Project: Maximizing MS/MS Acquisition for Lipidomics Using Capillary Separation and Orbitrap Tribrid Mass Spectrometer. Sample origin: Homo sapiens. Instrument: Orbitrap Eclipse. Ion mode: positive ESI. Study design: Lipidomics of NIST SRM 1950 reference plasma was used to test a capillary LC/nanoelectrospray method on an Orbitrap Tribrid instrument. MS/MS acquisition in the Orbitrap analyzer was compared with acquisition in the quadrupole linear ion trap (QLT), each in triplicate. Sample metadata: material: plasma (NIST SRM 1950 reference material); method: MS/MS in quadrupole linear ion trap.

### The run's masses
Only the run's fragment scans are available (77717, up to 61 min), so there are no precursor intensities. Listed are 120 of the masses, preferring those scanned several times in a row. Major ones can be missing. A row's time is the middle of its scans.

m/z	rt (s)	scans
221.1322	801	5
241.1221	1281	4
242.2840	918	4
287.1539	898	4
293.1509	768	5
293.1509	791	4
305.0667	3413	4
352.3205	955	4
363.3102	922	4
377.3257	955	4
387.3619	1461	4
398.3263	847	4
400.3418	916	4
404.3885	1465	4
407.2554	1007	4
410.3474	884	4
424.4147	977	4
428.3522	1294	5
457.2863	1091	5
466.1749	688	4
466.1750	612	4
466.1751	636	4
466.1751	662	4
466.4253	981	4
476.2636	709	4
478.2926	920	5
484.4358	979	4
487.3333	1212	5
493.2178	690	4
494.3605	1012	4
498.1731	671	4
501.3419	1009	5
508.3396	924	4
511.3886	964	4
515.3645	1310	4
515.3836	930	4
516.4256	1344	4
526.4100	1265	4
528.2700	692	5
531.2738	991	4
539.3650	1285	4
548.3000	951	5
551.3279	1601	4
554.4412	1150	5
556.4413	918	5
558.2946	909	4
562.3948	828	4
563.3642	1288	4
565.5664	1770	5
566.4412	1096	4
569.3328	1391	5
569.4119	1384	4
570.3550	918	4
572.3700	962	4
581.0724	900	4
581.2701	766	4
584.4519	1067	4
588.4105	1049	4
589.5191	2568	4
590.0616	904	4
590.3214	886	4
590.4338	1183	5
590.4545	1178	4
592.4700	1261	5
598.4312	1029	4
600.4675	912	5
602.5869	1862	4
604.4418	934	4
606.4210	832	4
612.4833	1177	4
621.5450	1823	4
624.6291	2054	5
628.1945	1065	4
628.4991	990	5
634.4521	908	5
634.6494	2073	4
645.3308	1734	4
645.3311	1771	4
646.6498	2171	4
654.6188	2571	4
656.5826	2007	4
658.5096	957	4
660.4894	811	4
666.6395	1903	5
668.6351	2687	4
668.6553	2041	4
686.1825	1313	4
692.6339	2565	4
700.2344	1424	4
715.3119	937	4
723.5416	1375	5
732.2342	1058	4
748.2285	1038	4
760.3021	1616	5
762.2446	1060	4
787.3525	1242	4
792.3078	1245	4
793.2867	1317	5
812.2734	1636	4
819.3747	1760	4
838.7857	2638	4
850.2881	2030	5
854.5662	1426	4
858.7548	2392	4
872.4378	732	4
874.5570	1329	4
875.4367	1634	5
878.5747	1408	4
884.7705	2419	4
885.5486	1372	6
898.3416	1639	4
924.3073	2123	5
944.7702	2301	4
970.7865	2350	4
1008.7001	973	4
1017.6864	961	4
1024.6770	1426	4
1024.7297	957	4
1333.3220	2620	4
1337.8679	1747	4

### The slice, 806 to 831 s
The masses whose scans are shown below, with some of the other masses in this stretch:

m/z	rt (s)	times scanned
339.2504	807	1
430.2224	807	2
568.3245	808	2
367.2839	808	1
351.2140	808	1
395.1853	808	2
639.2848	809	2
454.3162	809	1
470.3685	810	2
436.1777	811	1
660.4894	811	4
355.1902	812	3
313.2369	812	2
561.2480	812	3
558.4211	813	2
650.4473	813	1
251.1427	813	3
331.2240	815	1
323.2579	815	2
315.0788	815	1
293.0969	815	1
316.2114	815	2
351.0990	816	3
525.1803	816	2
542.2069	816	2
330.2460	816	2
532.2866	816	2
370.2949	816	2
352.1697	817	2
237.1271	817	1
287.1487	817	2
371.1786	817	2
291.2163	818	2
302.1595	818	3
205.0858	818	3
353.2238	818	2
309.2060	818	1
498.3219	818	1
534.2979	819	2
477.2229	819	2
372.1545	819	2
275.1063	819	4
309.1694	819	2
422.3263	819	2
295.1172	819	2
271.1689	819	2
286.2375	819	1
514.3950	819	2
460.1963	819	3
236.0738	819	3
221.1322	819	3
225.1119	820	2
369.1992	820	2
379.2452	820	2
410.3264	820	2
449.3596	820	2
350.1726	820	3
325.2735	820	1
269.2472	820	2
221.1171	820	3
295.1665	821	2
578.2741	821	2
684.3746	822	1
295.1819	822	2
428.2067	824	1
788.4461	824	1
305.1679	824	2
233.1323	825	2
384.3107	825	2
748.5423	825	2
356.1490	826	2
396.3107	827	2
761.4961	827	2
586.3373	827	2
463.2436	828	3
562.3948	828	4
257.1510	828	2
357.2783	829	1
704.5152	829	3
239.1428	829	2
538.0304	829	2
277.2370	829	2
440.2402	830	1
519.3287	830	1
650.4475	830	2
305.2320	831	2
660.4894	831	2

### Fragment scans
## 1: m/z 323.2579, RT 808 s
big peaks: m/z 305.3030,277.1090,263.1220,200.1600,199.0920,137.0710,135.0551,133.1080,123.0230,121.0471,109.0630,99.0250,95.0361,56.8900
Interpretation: No formula scored well. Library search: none.

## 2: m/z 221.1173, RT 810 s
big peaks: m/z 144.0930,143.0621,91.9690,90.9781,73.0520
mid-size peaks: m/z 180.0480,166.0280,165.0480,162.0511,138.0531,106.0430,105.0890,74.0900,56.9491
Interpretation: Best ion formula, uncertain: C13H17O3+. Some main peaks are unassigned, so the spectrum may be mixed.

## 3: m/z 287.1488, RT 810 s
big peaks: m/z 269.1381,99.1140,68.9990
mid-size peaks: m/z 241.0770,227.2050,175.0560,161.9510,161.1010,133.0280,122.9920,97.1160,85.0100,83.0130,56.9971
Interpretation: Best ion formula, uncertain: C14H23O6+.

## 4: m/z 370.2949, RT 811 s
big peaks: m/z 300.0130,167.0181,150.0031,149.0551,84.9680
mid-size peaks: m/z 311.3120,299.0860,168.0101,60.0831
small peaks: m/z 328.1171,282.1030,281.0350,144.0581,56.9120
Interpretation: Best ion formula, uncertain: C21H40NO4+. Some main peaks are unassigned, so the spectrum may be mixed.

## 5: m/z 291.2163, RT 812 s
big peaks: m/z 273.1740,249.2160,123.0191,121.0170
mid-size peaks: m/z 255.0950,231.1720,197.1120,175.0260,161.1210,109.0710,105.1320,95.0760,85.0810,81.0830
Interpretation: No formula scored well. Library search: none.

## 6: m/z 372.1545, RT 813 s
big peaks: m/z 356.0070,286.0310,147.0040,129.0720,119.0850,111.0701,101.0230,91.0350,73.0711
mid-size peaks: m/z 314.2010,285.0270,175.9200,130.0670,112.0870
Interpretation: No formula scored well. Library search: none.

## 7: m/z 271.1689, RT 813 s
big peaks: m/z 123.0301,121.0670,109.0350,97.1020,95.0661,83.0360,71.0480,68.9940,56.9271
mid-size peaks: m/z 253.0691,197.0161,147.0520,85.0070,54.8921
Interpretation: Best ion formula, uncertain: C18H23O2+. May be an in-source fragment. Some main peaks are unassigned, so the spectrum may be mixed.

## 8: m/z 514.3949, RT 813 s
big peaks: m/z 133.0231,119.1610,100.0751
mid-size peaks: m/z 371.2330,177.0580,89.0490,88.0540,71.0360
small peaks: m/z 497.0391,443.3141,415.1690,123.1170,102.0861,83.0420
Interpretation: No formula scored well. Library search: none.

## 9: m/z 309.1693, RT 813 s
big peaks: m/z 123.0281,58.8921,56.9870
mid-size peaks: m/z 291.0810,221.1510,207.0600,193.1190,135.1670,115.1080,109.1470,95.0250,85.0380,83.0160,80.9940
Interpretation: Best ion formula, uncertain: C17H25O5+. This scan alone may not settle the call. Some main peaks are unassigned, so the spectrum may be mixed.

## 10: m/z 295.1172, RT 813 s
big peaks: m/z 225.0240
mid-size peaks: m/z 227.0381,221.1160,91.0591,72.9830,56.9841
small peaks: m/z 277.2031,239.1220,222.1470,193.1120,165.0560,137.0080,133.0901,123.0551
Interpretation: Mass differences fit C2H2O3 to 221.1160. No formula scored well. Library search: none.

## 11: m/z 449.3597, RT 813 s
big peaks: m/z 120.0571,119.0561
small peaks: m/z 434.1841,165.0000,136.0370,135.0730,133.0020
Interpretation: Best ion formula, uncertain: C26H50NaO4+. This ion alone may not settle the call. Some main peaks are unassigned, so the spectrum may be mixed.

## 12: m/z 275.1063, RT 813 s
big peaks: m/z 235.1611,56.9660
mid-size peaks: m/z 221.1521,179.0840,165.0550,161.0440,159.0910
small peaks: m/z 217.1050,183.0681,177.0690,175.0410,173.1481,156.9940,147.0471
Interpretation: The ion is C19H15O2+. This scan alone may not settle the call. Some main peaks are unassigned, so the spectrum may be mixed.

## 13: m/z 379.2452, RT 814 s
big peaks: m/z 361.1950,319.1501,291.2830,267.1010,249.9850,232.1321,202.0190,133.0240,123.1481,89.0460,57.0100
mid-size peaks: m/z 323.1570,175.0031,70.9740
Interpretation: No formula scored well. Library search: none.

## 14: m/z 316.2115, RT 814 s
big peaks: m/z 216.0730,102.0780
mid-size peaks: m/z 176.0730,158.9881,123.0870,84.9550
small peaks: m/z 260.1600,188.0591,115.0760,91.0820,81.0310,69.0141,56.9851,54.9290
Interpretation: Best ion formula, uncertain: C16H30NO5+. This scan alone may not settle the call. Some main peaks are unassigned, so the spectrum may be mixed.

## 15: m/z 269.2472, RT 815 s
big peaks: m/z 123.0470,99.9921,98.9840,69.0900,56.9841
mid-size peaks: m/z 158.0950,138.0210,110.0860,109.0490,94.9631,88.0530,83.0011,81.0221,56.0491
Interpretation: No formula scored well. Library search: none.

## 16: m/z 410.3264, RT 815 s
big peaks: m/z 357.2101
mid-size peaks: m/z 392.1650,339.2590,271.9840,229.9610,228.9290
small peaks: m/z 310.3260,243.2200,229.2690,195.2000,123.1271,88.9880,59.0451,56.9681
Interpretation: Best ion formula, uncertain: C24H44NO4+. Some main peaks are unassigned, so the spectrum may be mixed.

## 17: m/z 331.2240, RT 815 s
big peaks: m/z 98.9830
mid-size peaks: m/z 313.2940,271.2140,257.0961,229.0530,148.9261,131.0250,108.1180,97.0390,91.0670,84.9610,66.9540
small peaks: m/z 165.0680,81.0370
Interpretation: No formula scored well. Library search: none.

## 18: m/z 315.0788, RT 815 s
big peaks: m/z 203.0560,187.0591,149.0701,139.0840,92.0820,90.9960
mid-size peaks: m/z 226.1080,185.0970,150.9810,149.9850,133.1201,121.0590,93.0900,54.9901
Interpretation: The ion is C19H13FNaO2+. This ion alone may not settle the call. Some main peaks are unassigned, so the spectrum may be mixed.

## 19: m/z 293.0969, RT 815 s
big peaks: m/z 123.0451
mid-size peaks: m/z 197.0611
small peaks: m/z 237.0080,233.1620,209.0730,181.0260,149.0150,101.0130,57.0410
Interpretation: The ion is C19H14FO2+. This scan alone may not settle the call.

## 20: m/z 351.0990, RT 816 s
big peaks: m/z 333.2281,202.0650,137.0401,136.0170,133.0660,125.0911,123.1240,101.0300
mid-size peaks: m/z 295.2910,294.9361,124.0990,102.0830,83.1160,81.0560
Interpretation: No formula scored well. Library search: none.

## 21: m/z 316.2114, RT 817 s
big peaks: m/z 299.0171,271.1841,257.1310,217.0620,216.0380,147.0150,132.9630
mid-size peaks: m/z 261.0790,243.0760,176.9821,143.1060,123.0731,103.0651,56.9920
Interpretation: Best ion formula, uncertain: C16H30NO5+. This scan alone may not settle the call. Some main peaks are unassigned, so the spectrum may be mixed.

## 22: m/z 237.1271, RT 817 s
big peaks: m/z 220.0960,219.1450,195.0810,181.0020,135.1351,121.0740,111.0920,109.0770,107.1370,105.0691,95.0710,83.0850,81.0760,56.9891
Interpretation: No formula scored well. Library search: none.

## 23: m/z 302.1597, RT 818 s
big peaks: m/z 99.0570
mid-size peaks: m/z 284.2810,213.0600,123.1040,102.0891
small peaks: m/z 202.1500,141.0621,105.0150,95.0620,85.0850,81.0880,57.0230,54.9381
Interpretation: Best ion formula, uncertain: C14H24NO6+. This scan alone may not settle the call.

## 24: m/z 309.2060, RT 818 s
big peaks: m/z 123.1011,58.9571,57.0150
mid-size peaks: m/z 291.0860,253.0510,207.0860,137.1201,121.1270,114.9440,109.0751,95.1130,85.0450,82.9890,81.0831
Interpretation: The ion is C18H29O4+. This scan alone may not settle the call. Some main peaks are unassigned, so the spectrum may be mixed.

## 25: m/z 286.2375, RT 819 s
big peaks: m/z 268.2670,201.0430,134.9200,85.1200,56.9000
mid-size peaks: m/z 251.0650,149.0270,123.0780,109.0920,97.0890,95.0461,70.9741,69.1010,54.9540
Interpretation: Best ion formula, uncertain: C16H32NO3+. Some main peaks are unassigned, so the spectrum may be mixed.

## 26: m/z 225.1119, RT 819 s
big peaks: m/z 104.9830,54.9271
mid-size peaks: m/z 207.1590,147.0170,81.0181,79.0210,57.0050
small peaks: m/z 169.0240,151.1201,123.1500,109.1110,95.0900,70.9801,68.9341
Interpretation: The ion is C12H17O4+. This scan alone may not settle the call.

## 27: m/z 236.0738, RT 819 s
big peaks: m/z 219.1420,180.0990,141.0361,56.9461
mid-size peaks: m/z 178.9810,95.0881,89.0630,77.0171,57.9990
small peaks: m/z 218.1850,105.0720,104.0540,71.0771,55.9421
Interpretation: The ion is C12H14NO2S+. This scan alone may not settle the call. Some main peaks are unassigned, so the spectrum may be mixed.

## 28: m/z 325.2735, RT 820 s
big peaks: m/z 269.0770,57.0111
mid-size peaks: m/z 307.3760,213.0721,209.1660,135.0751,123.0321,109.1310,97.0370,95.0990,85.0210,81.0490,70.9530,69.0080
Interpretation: No formula scored well. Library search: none.

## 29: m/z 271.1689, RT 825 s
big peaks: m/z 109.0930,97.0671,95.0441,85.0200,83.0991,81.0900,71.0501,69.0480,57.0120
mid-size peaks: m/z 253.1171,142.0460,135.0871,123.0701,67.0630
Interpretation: No formula scored well. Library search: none.

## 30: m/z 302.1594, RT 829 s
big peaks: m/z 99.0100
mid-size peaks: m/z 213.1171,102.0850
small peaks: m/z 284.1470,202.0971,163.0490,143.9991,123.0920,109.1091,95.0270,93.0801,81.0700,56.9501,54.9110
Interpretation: Best ion formula, uncertain: C14H24NO6+. This scan alone may not settle the call. Some main peaks are unassigned, so the spectrum may be mixed.

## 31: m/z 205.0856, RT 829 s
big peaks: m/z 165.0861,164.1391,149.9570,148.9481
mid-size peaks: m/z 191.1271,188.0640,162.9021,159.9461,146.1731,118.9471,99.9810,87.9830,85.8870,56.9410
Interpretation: No formula scored well. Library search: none.

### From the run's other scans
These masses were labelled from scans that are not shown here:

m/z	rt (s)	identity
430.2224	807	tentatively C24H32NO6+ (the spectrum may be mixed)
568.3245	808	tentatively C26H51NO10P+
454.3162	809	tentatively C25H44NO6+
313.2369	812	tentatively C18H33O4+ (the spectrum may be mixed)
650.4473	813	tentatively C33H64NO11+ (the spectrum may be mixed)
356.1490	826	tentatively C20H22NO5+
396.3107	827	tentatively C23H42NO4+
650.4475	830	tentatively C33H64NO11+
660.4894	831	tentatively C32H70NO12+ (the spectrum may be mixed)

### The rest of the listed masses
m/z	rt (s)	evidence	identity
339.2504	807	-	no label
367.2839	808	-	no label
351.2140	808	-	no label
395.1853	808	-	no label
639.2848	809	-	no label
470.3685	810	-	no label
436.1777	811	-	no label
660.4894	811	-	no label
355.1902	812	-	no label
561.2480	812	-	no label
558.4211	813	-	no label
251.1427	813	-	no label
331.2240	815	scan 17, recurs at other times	no label (perhaps background, or a peak's tail)
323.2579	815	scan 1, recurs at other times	no label (perhaps background, or a peak's tail)
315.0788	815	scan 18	probably C19H13FNaO2+ (the spectrum may be mixed)
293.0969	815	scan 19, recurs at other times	probably C19H14FO2+ (perhaps background, or a peak's tail)
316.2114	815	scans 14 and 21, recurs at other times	tentatively C16H30NO5+ (the spectrum may be mixed) (perhaps background, or a peak's tail)
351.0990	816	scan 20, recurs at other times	no label (perhaps background, or a peak's tail)
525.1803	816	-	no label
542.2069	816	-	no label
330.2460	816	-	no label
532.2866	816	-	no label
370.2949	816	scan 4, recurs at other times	tentatively C21H40NO4+ (the spectrum may be mixed) (perhaps background, or a peak's tail)
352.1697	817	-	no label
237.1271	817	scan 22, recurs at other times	no label (perhaps background, or a peak's tail)
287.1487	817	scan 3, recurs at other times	tentatively C14H23O6+ (perhaps background, or a peak's tail)
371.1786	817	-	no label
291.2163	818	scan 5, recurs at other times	no label (perhaps background, or a peak's tail)
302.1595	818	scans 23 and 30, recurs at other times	tentatively C14H24NO6+ (perhaps background, or a peak's tail)
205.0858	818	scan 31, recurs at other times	no label (perhaps background, or a peak's tail)
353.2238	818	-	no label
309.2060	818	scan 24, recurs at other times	probably C18H29O4+ (the spectrum may be mixed) (perhaps background, or a peak's tail)
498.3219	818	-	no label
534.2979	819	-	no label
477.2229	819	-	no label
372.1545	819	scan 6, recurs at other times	no label (perhaps background, or a peak's tail)
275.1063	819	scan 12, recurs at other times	probably C19H15O2+ (the spectrum may be mixed) (perhaps background, or a peak's tail)
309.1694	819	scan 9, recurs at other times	tentatively C17H25O5+ (the spectrum may be mixed) (perhaps background, or a peak's tail)
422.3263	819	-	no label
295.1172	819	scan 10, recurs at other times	no label (perhaps background, or a peak's tail)
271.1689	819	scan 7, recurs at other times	tentatively C18H23O2+ (the spectrum may be mixed) (perhaps background, or a peak's tail)
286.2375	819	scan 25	tentatively C16H32NO3+ (the spectrum may be mixed)
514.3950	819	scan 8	no label
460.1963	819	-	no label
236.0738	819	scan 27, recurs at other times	probably C12H14NO2S+ (the spectrum may be mixed) (perhaps background, or a peak's tail)
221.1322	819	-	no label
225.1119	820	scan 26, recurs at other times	probably C12H17O4+ (perhaps background, or a peak's tail)
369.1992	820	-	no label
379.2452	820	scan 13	no label
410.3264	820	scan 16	tentatively C24H44NO4+ (the spectrum may be mixed)
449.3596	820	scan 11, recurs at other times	tentatively C26H50NaO4+ (the spectrum may be mixed) (perhaps background, or a peak's tail)
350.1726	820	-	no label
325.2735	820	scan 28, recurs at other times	no label (perhaps background, or a peak's tail)
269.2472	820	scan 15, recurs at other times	no label (perhaps background, or a peak's tail)
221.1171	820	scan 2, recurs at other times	tentatively C13H17O3+ (the spectrum may be mixed) (perhaps background, or a peak's tail)
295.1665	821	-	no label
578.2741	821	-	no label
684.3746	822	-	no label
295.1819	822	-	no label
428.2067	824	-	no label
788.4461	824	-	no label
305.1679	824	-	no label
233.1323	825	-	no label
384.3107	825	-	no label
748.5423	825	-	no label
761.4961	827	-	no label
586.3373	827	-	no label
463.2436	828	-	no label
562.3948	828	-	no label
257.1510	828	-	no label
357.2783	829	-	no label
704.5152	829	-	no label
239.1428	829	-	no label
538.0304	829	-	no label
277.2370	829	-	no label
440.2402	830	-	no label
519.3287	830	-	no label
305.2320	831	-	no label